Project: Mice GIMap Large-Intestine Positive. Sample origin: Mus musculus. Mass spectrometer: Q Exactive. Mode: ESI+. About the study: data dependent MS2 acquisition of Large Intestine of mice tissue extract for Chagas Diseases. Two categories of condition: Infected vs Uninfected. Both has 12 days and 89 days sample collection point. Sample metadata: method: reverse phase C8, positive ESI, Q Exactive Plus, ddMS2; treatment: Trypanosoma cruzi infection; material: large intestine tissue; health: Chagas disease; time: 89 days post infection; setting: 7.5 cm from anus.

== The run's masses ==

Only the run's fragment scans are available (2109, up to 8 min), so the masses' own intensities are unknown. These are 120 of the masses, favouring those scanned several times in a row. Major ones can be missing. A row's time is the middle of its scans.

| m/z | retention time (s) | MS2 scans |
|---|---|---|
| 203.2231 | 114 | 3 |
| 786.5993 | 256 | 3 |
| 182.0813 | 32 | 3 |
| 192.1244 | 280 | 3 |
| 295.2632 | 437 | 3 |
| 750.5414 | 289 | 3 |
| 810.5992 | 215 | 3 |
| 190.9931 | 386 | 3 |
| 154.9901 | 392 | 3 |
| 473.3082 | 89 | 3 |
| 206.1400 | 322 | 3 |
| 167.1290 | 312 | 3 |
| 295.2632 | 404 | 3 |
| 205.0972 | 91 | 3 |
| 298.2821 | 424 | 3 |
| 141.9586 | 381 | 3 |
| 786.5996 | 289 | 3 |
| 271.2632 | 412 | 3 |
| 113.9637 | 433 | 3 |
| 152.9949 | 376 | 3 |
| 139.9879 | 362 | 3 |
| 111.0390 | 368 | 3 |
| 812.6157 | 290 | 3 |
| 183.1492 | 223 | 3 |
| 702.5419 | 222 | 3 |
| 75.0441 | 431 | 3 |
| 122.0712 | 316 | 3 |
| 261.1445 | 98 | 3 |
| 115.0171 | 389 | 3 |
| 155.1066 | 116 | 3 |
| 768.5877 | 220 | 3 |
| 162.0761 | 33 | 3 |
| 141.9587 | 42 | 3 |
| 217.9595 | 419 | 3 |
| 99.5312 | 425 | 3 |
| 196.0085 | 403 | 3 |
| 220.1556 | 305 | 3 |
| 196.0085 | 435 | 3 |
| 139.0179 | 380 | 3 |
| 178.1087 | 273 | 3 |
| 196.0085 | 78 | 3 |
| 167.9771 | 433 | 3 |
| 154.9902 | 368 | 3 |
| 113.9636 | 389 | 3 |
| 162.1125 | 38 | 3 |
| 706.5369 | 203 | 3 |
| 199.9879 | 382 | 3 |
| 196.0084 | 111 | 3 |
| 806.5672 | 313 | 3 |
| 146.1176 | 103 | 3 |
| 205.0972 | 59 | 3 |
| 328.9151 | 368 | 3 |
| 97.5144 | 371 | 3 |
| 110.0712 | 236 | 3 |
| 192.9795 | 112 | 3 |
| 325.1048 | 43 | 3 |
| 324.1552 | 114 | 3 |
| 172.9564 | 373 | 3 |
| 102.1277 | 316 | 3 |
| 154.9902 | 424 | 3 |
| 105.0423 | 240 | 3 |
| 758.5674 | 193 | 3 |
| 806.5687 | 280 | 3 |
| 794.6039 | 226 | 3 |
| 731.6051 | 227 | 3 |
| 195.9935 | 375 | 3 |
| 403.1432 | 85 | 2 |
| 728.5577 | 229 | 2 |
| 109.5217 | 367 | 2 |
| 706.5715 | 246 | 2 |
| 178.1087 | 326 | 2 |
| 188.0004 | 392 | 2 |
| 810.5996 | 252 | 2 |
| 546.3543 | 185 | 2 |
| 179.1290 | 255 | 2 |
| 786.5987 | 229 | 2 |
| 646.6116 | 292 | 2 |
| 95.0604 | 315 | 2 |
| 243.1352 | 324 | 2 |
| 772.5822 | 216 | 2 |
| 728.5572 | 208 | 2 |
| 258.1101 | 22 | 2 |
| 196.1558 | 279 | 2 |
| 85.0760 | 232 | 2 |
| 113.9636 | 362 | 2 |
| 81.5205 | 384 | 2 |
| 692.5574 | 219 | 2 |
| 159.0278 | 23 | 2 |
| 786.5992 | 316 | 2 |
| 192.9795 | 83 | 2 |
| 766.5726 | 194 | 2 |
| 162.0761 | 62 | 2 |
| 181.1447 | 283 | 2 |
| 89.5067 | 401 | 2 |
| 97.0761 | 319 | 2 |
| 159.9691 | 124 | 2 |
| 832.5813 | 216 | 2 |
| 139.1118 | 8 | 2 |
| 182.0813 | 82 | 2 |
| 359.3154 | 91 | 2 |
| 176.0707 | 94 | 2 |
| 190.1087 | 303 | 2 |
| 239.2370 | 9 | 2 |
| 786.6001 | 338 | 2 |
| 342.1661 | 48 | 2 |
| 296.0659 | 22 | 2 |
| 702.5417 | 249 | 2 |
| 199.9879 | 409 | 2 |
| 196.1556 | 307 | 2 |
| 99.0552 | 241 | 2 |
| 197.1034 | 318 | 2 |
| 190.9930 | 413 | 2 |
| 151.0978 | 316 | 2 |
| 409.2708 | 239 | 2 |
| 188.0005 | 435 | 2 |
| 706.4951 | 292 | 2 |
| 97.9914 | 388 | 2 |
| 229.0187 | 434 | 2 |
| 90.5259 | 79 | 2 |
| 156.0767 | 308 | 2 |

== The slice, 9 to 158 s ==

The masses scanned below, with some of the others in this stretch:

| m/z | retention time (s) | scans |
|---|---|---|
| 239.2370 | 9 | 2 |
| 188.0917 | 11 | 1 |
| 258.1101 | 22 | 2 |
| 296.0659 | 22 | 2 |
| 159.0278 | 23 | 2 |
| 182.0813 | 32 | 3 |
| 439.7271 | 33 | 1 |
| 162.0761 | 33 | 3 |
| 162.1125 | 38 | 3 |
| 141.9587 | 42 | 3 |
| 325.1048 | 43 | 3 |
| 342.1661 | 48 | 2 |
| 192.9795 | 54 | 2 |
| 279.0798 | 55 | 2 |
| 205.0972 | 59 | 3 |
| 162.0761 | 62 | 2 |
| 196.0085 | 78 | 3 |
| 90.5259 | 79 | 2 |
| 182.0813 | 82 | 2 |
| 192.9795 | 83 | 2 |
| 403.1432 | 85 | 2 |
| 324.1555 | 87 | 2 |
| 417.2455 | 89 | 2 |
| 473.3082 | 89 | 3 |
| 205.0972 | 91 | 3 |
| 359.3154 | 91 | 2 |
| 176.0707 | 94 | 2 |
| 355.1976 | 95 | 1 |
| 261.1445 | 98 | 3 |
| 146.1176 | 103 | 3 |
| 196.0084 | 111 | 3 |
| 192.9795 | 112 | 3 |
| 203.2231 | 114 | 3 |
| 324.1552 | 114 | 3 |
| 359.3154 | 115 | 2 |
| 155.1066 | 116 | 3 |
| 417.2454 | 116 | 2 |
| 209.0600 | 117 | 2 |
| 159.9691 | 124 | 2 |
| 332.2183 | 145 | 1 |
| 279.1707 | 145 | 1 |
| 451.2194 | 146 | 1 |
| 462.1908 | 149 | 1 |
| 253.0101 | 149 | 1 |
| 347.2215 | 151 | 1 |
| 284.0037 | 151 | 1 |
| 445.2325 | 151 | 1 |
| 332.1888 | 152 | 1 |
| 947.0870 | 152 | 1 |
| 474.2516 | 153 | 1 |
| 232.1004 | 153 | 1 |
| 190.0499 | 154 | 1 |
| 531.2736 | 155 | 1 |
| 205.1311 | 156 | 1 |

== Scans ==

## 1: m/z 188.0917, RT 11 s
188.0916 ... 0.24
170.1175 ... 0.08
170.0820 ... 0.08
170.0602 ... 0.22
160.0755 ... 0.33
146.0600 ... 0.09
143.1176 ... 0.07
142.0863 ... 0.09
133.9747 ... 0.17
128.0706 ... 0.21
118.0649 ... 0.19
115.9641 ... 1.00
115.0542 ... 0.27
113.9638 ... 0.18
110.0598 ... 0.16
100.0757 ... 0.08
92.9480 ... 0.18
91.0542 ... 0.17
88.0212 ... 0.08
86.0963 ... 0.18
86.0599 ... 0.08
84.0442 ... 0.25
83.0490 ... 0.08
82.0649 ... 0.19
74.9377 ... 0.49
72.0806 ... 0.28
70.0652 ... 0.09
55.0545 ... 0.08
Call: Ion formula C8H14NO4+; adduct and structure open. This scan alone may not settle the call. Some main peaks are unassigned, so the spectrum may be mixed.

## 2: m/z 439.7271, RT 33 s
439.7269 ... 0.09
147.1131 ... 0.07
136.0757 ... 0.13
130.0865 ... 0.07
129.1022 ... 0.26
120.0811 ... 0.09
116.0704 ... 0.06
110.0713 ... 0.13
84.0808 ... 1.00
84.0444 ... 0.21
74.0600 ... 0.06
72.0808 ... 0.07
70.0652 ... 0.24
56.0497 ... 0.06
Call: Small ions: 147.1131 C6H15N2O2+, 136.0757 C8H10NO+, 130.0865 C6H12NO2+, 129.1022 C6H13N2O+, 120.0811 C8H10N+, 116.0704 C5H10NO2+, 110.0713 C5H8N3+, 84.0808 C5H10N+, 84.0444 C4H6NO+, 74.0600 C3H8NO+, 72.0808 C4H10N+, 70.0652 C4H8N+, 56.0497 C3H6N+. Commonly read as 84.0808 (lysine or pipecolate immonium), 84.0444 (glutamate or glutamine fragment), 70.0652 (proline immonium), though other structures fit.

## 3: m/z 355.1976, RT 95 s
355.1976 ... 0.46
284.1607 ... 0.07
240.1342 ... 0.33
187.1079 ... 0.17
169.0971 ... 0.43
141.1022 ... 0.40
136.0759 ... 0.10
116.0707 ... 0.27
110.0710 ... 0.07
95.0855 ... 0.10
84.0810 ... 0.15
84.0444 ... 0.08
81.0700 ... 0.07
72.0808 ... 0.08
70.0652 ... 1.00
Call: Likely CC(N)C(=O)N1CCCC1C(=O)NC(C)C(=O)N1CCCC1C(=O)O or a close isomer (C16H26N4O5, [M+H]+). Estimated probability 0.76.
Fragment ions: 70.0652: C4H8N+; 72.0808: C4H10N+; 81.0700: C6H9+; 84.0444: C4H6NO+; 84.0810: C5H10N+; 95.0855: C7H11+; 110.0710: C5H8N3+; 116.0707: C5H10NO2+; 136.0759: C8H10NO+; 141.1022: C7H13N2O+; 169.0971: C8H13N2O2+ loss of C8H14N2O3; 187.1079: C8H15N2O3+ loss of C8H12N2O2; 240.1342: C11H18N3O3+ loss of C5H9NO2; 284.1607: C13H22N3O4+ loss of C3H5NO; 355.1976: C16H27N4O5+ (precursor)

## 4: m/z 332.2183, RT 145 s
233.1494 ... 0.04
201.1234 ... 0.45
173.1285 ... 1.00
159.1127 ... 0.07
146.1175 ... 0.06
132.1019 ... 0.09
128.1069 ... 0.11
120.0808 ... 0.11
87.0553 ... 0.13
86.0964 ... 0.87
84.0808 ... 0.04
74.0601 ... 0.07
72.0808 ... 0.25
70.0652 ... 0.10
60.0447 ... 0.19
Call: Ion C15H30N3O5+, likely [M+H]+ of C15H29N3O5; structure open. Estimated probability 0.99.
Possible structures for C15H29N3O5 [M+H]+ (probability): Ser-Ile-Ile, CCC(C)C(NC(=O)C(NC(=O)C(N)CO)C(C)CC)C(=O)O, p=0.08; Ser-Leu-Ile, CCC(C)C(NC(=O)C(CC(C)C)NC(=O)C(N)CO)C(=O)O, p=0.04; Ser-Ile-Leu, CCC(C)C(NC(=O)C(N)CO)C(=O)NC(CC(C)C)C(=O)O, p=0.03; none of these, p=0.85
Fragment ions: 60.0447: C2H6NO+; 70.0652: C4H8N+; 72.0808: C4H10N+; 74.0601: C3H8NO+; 84.0808: C5H10N+; 86.0964: C5H12N+; 87.0553: C3H7N2O+; 120.0808: C8H10N+; 128.1069: C7H14NO+; 132.1019: C6H14NO2+; 146.1175: C7H16NO2+ loss of C8H14N2O3; 159.1127: C7H15N2O2+ loss of C8H15NO3; 173.1285: C8H17N2O2+ loss of C7H13NO3; 201.1234: C9H17N2O3+ loss of C6H13NO2; 233.1494: C10H21N2O4+ loss of C5H9NO

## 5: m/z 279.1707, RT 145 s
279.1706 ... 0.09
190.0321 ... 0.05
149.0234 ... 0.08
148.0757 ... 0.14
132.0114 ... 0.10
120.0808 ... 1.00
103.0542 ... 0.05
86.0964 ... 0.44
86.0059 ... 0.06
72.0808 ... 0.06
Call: Ion C15H23N2O3+, likely [M+H]+ of C15H22N2O3; structure open. Estimated probability 0.92. Likely class: Carboxylic acids and derivatives.
Possible structures for C15H22N2O3 [M+H]+ (probability): H-Leu-Phe-OH, CC(C)CC(N)C(=O)NC(Cc1ccccc1)C(=O)O, p=0.12; H-Phe-Leu-OH, CC(C)CC(NC(=O)C(N)Cc1ccccc1)C(=O)O, p=0.06; H-Ile-Phe, CCC(C)C(N)C(=O)NC(Cc1ccccc1)C(=O)O, p=0.05; Phenylalanylisoleucine, CCC(C)C(NC(=O)C(N)Cc1ccccc1)C(=O)O, p=0.03; none of these, p=0.74
Fragment ions: 72.0808: C4H10N+; 86.0964: C5H12N+ loss of C10H11NO3; 103.0542: C8H7+ loss of C7H16N2O3; 120.0808: C8H10N+ loss of C7H13NO3; 148.0757: C9H10NO+ loss of C6H13NO2; 149.0234: C8H5O3+ loss of C7H18N2; 279.1706: C15H23N2O3+ (precursor)

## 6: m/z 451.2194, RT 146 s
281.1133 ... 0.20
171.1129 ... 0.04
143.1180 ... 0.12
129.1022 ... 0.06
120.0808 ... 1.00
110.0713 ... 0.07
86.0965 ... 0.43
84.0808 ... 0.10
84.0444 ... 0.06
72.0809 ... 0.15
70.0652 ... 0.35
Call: Ion C21H31N4O7+, likely [M+H]+ of C21H30N4O7; structure open. Estimated probability 0.97. Likely class: Polypeptides.
Fragment ions: 70.0652: C4H8N+; 72.0809: C4H10N+; 84.0444: C4H6NO+; 84.0808: C5H10N+; 86.0965: C5H12N+; 110.0713: C5H8N3+; 120.0808: C8H10N+; 129.1022: C6H13N2O+; 143.1180: C7H15N2O+; 171.1129: C8H15N2O2+; 281.1133: C13H17N2O5+ loss of C8H14N2O2

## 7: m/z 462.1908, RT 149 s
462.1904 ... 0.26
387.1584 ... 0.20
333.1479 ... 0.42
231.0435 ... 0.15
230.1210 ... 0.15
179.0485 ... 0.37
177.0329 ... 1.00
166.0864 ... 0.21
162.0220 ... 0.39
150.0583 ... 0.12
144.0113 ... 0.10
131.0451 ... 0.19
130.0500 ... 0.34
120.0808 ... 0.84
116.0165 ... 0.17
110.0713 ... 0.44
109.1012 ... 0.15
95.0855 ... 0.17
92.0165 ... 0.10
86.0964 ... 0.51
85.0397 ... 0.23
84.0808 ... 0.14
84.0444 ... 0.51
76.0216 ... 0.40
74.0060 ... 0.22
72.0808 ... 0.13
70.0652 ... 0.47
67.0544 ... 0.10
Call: Ion C19H32N3O8S+, likely [M+H]+ of C19H31N3O8S; structure open. Estimated probability 0.80. Likely class: Carboxylic acids and derivatives. This scan alone may not settle the call.
Possible structures for C19H31N3O8S [M+H]+ (probability): CCCCCC1OC(=O)CC1SCC(NC(=O)CCC(N)C(=O)O)C(=O)NCC(=O)O (in silico), p=0.07; CCCCC=CC(CC(=O)O)SCC(NC(=O)CCC(N)C(=O)O)C(=O)NCC(=O)O (in silico), p=0.03; none of these, p=0.90
Fragment ions: 67.0544: C5H7+; 70.0652: C4H8N+; 72.0808: C4H10N+; 74.0060: C2H4NS+; 76.0216: C2H6NS+; 84.0444: C4H6NO+; 84.0808: C5H10N+; 85.0397: C3H5N2O+; 86.0964: C5H12N+; 92.0165: C2H6NOS+; 95.0855: C7H11+; 109.1012: C8H13+; 110.0713: C5H8N3+; 116.0165: C4H6NOS+; 120.0808: C8H10N+; 130.0500: C5H8NO3+; 131.0451: C4H7N2O3+; 144.0113: C5H6NO2S+; 150.0583: C5H12NO2S+; 162.0220: C5H8NO3S+; 166.0864: C9H12NO2+; 230.1210: C11H20NO2S+; 333.1479: C14H25N2O5S+ loss of C5H7NO3; 387.1584: C17H27N2O6S+ loss of C2H5NO2; 462.1904: C19H32N3O8S+ (precursor)

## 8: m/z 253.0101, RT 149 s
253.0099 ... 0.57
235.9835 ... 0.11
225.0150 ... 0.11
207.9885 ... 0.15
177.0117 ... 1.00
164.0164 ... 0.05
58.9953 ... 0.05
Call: [M+H]+ of C10H8N2O2S2; best candidate, uncertain: Oc1ccc2nc(C3=NC(O)CS3)sc2c1. Estimated probability 0.63. Likely class: Benzothiazoles.
Possible structures for C10H8N2O2S2 [M+H]+ (probability): Oc1ccc2nc(C3=NC(O)CS3)sc2c1, p=0.63; Oc1cccc2sc(C3=NC(O)CS3)nc12 (in silico), p=0.03; none of these, p=0.34
Fragment ions: 58.9953: C2H3S+ loss of C8H6N2O2S; 164.0164: C8H6NOS+ loss of C2H3NOS; 177.0117: C8H5N2OS+ loss of C2H4OS; 207.9885: C9H6NOS2+ loss of CH3NO; 225.0150: C9H9N2OS2+ loss of CO; 235.9835: C10H6NO2S2+ loss of NH3; 253.0099: C10H9N2O2S2+ (precursor)

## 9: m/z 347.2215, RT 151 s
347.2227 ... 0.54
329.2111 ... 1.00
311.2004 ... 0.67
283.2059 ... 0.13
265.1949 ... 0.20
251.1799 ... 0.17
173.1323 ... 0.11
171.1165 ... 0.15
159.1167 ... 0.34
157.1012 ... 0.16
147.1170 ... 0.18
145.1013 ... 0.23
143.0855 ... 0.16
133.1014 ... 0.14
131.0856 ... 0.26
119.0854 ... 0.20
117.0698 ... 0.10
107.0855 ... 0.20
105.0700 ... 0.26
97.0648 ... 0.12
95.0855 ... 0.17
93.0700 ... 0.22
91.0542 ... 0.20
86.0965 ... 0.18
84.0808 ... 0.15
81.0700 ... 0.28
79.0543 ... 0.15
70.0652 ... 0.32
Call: Mass differences fit H2O to 329.2111, 2 H2O to 311.2004, CH2O2 + H2O to 283.2059. Small ions: 173.1323 C13H17+, 171.1165 C13H15+, 159.1167 C12H15+, 157.1012 C12H13+, 147.1170 C11H15+, 145.1013 C11H13+, 143.0855 C11H11+, 133.1014 C10H13+, 131.0856 C10H11+, 119.0854 C9H11+, 117.0698 C9H9+, 107.0855 C8H11+, 105.0700 C8H9+, 97.0648 C6H9O+, 95.0855 C7H11+, 93.0700 C7H9+, 91.0542 C7H7+, 86.0965 C5H12N+, 84.0808 C5H10N+, 81.0700 C6H9+, 79.0543 C6H7+, 70.0652 C4H8N+. Commonly read as 91.0542 (benzyl or tropylium), 86.0965 (leucine or isoleucine immonium), 70.0652 (proline immonium), though other structures fit.

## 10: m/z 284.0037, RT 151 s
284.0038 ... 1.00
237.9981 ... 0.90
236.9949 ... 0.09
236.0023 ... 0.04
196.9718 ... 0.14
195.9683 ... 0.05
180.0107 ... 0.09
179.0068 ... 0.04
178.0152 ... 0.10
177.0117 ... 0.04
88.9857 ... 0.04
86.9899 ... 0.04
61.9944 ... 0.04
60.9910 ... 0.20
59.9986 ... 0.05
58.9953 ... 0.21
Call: Mass differences fit CH2O2 to 237.9981. Candidate ion formulas, none certain: C11H10NO4S2+ 0.15.

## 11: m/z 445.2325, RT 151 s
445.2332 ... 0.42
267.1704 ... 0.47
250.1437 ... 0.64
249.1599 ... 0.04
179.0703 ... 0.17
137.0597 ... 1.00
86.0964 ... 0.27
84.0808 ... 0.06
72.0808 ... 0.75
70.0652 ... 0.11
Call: [M+H]+ of C24H32N2O6; best candidate, uncertain: JBIR-94, COc1cc(CCC(=O)NCCCCNC(=O)CCc2ccc(O)c(OC)c2)ccc1O. Estimated probability 0.67.
Possible structures for C24H32N2O6 [M+H]+ (probability): JBIR-94, COc1cc(CCC(=O)NCCCCNC(=O)CCc2ccc(O)c(OC)c2)ccc1O, p=0.67; none of these, p=0.33
Fragment ions: 70.0652: C4H8N+; 72.0808: C4H10N+; 84.0808: C5H10N+; 86.0964: C5H12N+; 137.0597: C8H9O2+; 179.0703: C10H11O3+; 249.1599: C14H21N2O2+ loss of C10H12O4; 250.1437: C14H20NO3+ loss of C10H13NO3; 267.1704: C14H23N2O3+ loss of C10H10O3; 445.2332: C24H33N2O6+ (precursor)

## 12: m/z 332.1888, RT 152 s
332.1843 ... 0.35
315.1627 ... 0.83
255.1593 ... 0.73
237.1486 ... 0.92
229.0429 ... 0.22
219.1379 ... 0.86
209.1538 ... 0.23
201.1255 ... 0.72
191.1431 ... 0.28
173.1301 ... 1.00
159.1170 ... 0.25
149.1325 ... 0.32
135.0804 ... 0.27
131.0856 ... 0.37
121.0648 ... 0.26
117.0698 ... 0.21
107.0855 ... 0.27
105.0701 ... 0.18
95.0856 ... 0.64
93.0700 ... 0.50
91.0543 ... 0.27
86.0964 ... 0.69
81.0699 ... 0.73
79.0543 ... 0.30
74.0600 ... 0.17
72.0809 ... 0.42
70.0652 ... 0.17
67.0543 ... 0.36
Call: Ion formula C16H30NO4S+; adduct and structure open. Estimated probability 0.90.
Fragment ions: 67.0543: C5H7+; 79.0543: C6H7+; 81.0699: C6H9+; 91.0543: C7H7+; 93.0700: C7H9+; 95.0856: C7H11+; 105.0701: C8H9+; 107.0855: C8H11+; 117.0698: C9H9+; 121.0648: C8H9O+; 131.0856: C10H11+; 135.0804: C9H11O+; 149.1325: C11H17+ loss of C5H13NO4S; 159.1170: C12H15+; 191.1431: C13H19O+; 209.1538: C13H21O2+ loss of C3H9NO2S; 219.1379: C14H19O2+; 237.1486: C14H21O3+; 255.1593: C14H23O4+ loss of C2H7NS; 315.1627: C16H27O4S+ loss of NH3

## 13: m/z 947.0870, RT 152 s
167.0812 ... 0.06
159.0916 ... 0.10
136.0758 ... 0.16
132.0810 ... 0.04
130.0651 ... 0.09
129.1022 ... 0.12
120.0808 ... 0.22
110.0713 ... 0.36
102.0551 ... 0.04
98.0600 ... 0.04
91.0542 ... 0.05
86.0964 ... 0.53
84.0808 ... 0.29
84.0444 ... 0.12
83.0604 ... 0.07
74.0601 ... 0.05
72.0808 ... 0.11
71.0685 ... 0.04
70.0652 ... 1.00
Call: Small ions: 159.0916 C10H11N2+, 136.0758 C8H10NO+, 130.0651 C9H8N+, 129.1022 C6H13N2O+, 120.0808 C8H10N+, 110.0713 C5H8N3+, 91.0542 C7H7+, 86.0964 C5H12N+, 84.0808 C5H10N+, 84.0444 C4H6NO+, 83.0604 C4H7N2+, 72.0808 C4H10N+, 70.0652 C4H8N+. Commonly read as 136.0758 (tyrosine immonium), 120.0808 (phenylalanine immonium), 110.0713 (histidine immonium), though other structures fit.

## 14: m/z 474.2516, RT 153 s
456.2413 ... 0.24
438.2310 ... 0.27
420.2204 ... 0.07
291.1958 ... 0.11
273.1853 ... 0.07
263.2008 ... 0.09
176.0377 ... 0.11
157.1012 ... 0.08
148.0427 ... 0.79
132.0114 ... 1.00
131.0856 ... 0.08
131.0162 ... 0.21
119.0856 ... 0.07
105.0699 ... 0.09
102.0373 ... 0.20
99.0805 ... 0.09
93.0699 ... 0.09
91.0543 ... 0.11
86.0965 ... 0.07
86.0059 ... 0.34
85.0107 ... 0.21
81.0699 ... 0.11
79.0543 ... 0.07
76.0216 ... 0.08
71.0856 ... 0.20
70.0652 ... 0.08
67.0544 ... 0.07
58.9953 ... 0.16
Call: Ion C23H40NO7S+, likely [M+H]+ of C23H39NO7S; structure open. Estimated probability 0.86. Likely class: Carboxylic acids and derivatives.
Fragment ions: 58.9953: C2H3S+; 67.0544: C5H7+; 70.0652: C4H8N+; 71.0856: C5H11+; 76.0216: C2H6NS+; 79.0543: C6H7+; 81.0699: C6H9+; 85.0107: C4H5S+; 86.0059: C3H4NS+; 86.0965: C5H12N+; 91.0543: C7H7+; 93.0699: C7H9+; 99.0805: C6H11O+; 102.0373: C4H8NS+; 105.0699: C8H9+; 119.0856: C9H11+; 131.0162: C5H7O2S+; 131.0856: C10H11+; 132.0114: C4H6NO2S+; 148.0427: C5H10NO2S+; 157.1012: C12H13+; 176.0377: C6H10NO3S+; 263.2008: C17H27O2+; 273.1853: C18H25O2+; 291.1958: C18H27O3+ loss of C5H13NO4S; 420.2204: C23H34NO4S+ loss of 3 H2O; 438.2310: C23H36NO5S+ loss of 2 H2O; 456.2413: C23H38NO6S+ loss of H2O

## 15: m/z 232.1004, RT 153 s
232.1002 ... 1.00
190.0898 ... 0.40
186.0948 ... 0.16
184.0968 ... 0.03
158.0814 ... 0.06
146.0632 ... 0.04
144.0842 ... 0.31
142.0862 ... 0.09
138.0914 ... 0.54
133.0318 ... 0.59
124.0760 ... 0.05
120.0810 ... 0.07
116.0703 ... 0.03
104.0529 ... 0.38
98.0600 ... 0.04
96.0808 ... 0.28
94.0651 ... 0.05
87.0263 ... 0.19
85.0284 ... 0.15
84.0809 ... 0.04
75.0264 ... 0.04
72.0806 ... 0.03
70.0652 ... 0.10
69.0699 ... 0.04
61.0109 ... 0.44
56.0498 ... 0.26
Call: Ion formula C10H18NO3S+; adduct and structure open. Estimated probability 0.96. Likely class: Carboxylic acids and derivatives.
Possible structures for C10H17NO3S [M+H]+ (probability): CSCCC(NC(C)=CC(C)=O)C(=O)O (in silico), p=0.17; none of these, p=0.83
Fragment ions: 56.0498: C3H6N+ loss of C7H12O3S; 61.0109: C2H5S+ loss of C8H13NO3; 69.0699: C5H9+ loss of C5H9NO3S; 70.0652: C4H8N+ loss of C6H10O3S; 72.0806: C4H10N+ loss of C6H8O3S; 75.0264: C3H7S+ loss of C7H11NO3; 84.0809: C5H10N+ loss of C5H8O3S; 85.0284: C4H5O2+ loss of C6H13NOS; 87.0263: C4H7S+ loss of C6H11NO3; 94.0651: C6H8N+ loss of C4H10O3S; 96.0808: C6H10N+ loss of C4H8O3S; 98.0600: C5H8NO+ loss of C5H10O2S; 104.0529: C4H10NS+ loss of C6H8O3; 116.0703: C5H10NO2+ loss of C5H8OS; 120.0810: C8H10N+; 124.0760: C7H10NO+ loss of C3H8O2S; 133.0318: C5H9O2S+ loss of C5H9NO; 138.0914: C8H12NO+ loss of C2H6O2S; 142.0862: C7H12NO2+ loss of C3H6OS; 144.0842: C7H14NS+ loss of C3H4O3; 146.0632: C6H12NOS+ loss of C4H6O2; 158.0814: C7H12NO3+ loss of C3H6S; 184.0968: C9H14NO3+ loss of CH4S; 186.0948: C9H16NOS+ loss of CH2O2; 190.0898: C8H16NO2S+ loss of C2H2O; 232.1002: C10H18NO3S+ (precursor)

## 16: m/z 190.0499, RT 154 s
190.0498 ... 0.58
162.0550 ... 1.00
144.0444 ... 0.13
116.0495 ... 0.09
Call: [M+H]+ of C10H7NO3; best candidate, uncertain: Kynurenic acid, O=C(O)c1cc(=O)c2ccccc2[nH]1. Estimated probability 0.67. Likely class: Quinolines and derivatives.
Possible structures for C10H7NO3 [M+H]+ (probability): Kynurenic acid, O=C(O)c1cc(=O)c2ccccc2[nH]1, p=0.67; 8-hydroxy-2-quinolinecarboxylic acid, O=C(O)c1ccc2cccc(O)c2n1, p=0.05; none of these, p=0.28
Fragment ions: 116.0495: C8H6N+ loss of C2H2O3; 144.0444: C9H6NO+ loss of CH2O2; 162.0550: C9H8NO2+ loss of CO; 190.0498: C10H8NO3+ (precursor)

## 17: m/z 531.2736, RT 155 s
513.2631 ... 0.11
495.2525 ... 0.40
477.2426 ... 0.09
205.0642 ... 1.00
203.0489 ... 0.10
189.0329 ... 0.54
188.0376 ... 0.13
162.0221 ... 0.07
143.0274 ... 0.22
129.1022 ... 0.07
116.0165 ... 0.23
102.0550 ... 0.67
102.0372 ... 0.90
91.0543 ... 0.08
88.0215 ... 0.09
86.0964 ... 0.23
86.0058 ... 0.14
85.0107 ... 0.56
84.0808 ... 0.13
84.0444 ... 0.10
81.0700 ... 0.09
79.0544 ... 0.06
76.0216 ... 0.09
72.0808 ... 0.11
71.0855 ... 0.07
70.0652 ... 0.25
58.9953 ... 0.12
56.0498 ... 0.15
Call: Mass differences fit H2O to 513.2631, 2 H2O to 495.2525. Candidate ion formulas, none certain: C25H43N2O8S+ 0.77. The first would be C25H42N2O8S as [M+H]+. If C25H43N2O8S+: assigned ions: 513.2631 C25H41N2O7S+, 495.2525 C25H39N2O6S+, 477.2426 C25H37N2O5S+, 188.0376 C7H10NO3S+, 162.0221 C5H8NO3S+, 143.0274 C5H7N2OS+, 129.1022 C6H13N2O+, 116.0165 C4H6NOS+, 102.0550 C4H8NO2+, 102.0372 C4H8NS+, 91.0543 C7H7+, 88.0215 C3H6NS+, 86.0964 C5H12N+, 86.0058 C3H4NS+, 85.0107 C4H5S+, 84.0808 C5H10N+, 84.0444 C4H6NO+, 81.0700 C6H9+, 79.0544 C6H7+, 76.0216 C2H6NS+, 72.0808 C4H10N+, 71.0855 C5H11+, 70.0652 C4H8N+, 58.9953 C2H3S+, 56.0498 C3H6N+.

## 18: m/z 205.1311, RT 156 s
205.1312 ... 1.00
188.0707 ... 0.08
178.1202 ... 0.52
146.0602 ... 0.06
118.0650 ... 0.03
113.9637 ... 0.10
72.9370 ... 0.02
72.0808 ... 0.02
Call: Tentative composition C10H18N2NaO+. Estimated probability 0.77.
Fragment ions: 72.0808: C4H10N+ loss of C6H8NNaO; 118.0650: C8H8N+; 178.1202: C9H17NNaO+ loss of HCN; 205.1312: C10H18N2NaO+ (precursor)

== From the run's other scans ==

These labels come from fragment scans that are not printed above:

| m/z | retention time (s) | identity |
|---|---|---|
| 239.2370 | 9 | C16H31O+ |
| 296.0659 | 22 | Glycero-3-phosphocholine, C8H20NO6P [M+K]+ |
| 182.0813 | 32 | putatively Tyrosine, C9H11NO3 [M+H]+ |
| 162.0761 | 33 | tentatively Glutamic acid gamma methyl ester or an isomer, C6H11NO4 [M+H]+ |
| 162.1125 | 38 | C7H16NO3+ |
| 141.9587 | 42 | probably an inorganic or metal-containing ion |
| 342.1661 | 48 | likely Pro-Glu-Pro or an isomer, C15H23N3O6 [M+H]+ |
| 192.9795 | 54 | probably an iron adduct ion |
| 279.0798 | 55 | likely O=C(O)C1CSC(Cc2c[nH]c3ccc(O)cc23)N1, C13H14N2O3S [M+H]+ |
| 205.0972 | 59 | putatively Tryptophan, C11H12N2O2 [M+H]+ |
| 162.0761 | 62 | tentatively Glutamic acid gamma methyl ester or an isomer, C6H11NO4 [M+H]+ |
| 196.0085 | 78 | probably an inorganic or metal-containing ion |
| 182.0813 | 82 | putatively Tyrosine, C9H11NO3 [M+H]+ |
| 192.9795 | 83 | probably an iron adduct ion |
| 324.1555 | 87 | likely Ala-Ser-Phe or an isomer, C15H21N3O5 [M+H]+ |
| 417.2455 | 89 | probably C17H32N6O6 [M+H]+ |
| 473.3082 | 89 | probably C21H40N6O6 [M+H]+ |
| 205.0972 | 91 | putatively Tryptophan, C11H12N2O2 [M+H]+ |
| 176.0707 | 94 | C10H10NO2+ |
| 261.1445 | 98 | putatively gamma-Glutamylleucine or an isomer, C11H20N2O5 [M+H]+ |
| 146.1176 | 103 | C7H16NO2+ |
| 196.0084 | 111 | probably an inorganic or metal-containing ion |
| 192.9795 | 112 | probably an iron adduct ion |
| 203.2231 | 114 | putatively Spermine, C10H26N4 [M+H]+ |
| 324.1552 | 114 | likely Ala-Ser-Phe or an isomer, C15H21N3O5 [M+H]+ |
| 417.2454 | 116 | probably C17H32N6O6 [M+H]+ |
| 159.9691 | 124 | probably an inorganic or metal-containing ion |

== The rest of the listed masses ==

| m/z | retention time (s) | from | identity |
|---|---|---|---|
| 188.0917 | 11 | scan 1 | probably C8H14NO4+ (the spectrum may be mixed) |
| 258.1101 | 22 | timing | probably [M+H]+ of the molecule that gives 296.0659 (Glycero-3-phosphocholine) |
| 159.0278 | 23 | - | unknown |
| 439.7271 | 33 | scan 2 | unknown |
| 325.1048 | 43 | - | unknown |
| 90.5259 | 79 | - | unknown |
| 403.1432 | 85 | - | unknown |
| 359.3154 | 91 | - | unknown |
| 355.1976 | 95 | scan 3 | likely CC(N)C(=O)N1CCCC1C(=O)NC(C)C(=O)N1CCCC1C(=O)O or an isomer, C16H26N4O5 [M+H]+ |
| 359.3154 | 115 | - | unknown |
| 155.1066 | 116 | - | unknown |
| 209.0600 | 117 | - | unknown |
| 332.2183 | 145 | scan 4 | probably C15H29N3O5 [M+H]+ |
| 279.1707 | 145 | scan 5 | probably C15H22N2O3 [M+H]+ |
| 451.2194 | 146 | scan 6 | probably C21H30N4O7 [M+H]+ |
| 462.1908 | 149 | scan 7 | probably C19H31N3O8S [M+H]+ |
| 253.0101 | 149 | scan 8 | tentatively Oc1ccc2nc(C3=NC(O)CS3)sc2c1, C10H8N2O2S2 [M+H]+ |
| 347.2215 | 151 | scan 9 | unknown |
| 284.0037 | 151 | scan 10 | unknown |
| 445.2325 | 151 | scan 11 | tentatively JBIR-94, C24H32N2O6 [M+H]+ |
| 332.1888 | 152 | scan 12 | C16H30NO4S+ |
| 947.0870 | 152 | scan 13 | unknown |
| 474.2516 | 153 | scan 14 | probably C23H39NO7S [M+H]+ |
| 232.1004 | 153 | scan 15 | C10H18NO3S+ |
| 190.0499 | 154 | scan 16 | tentatively Kynurenic acid, C10H7NO3 [M+H]+ |
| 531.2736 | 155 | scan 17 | unknown |
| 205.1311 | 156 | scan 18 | tentatively C10H18N2NaO+ |

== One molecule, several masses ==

- At 22 s, 2 masses probably come from one molecule, Glycero-3-phosphocholine (C8H20NO6P): 296.0659 [M+K]+ and 258.1101 [M+H]+.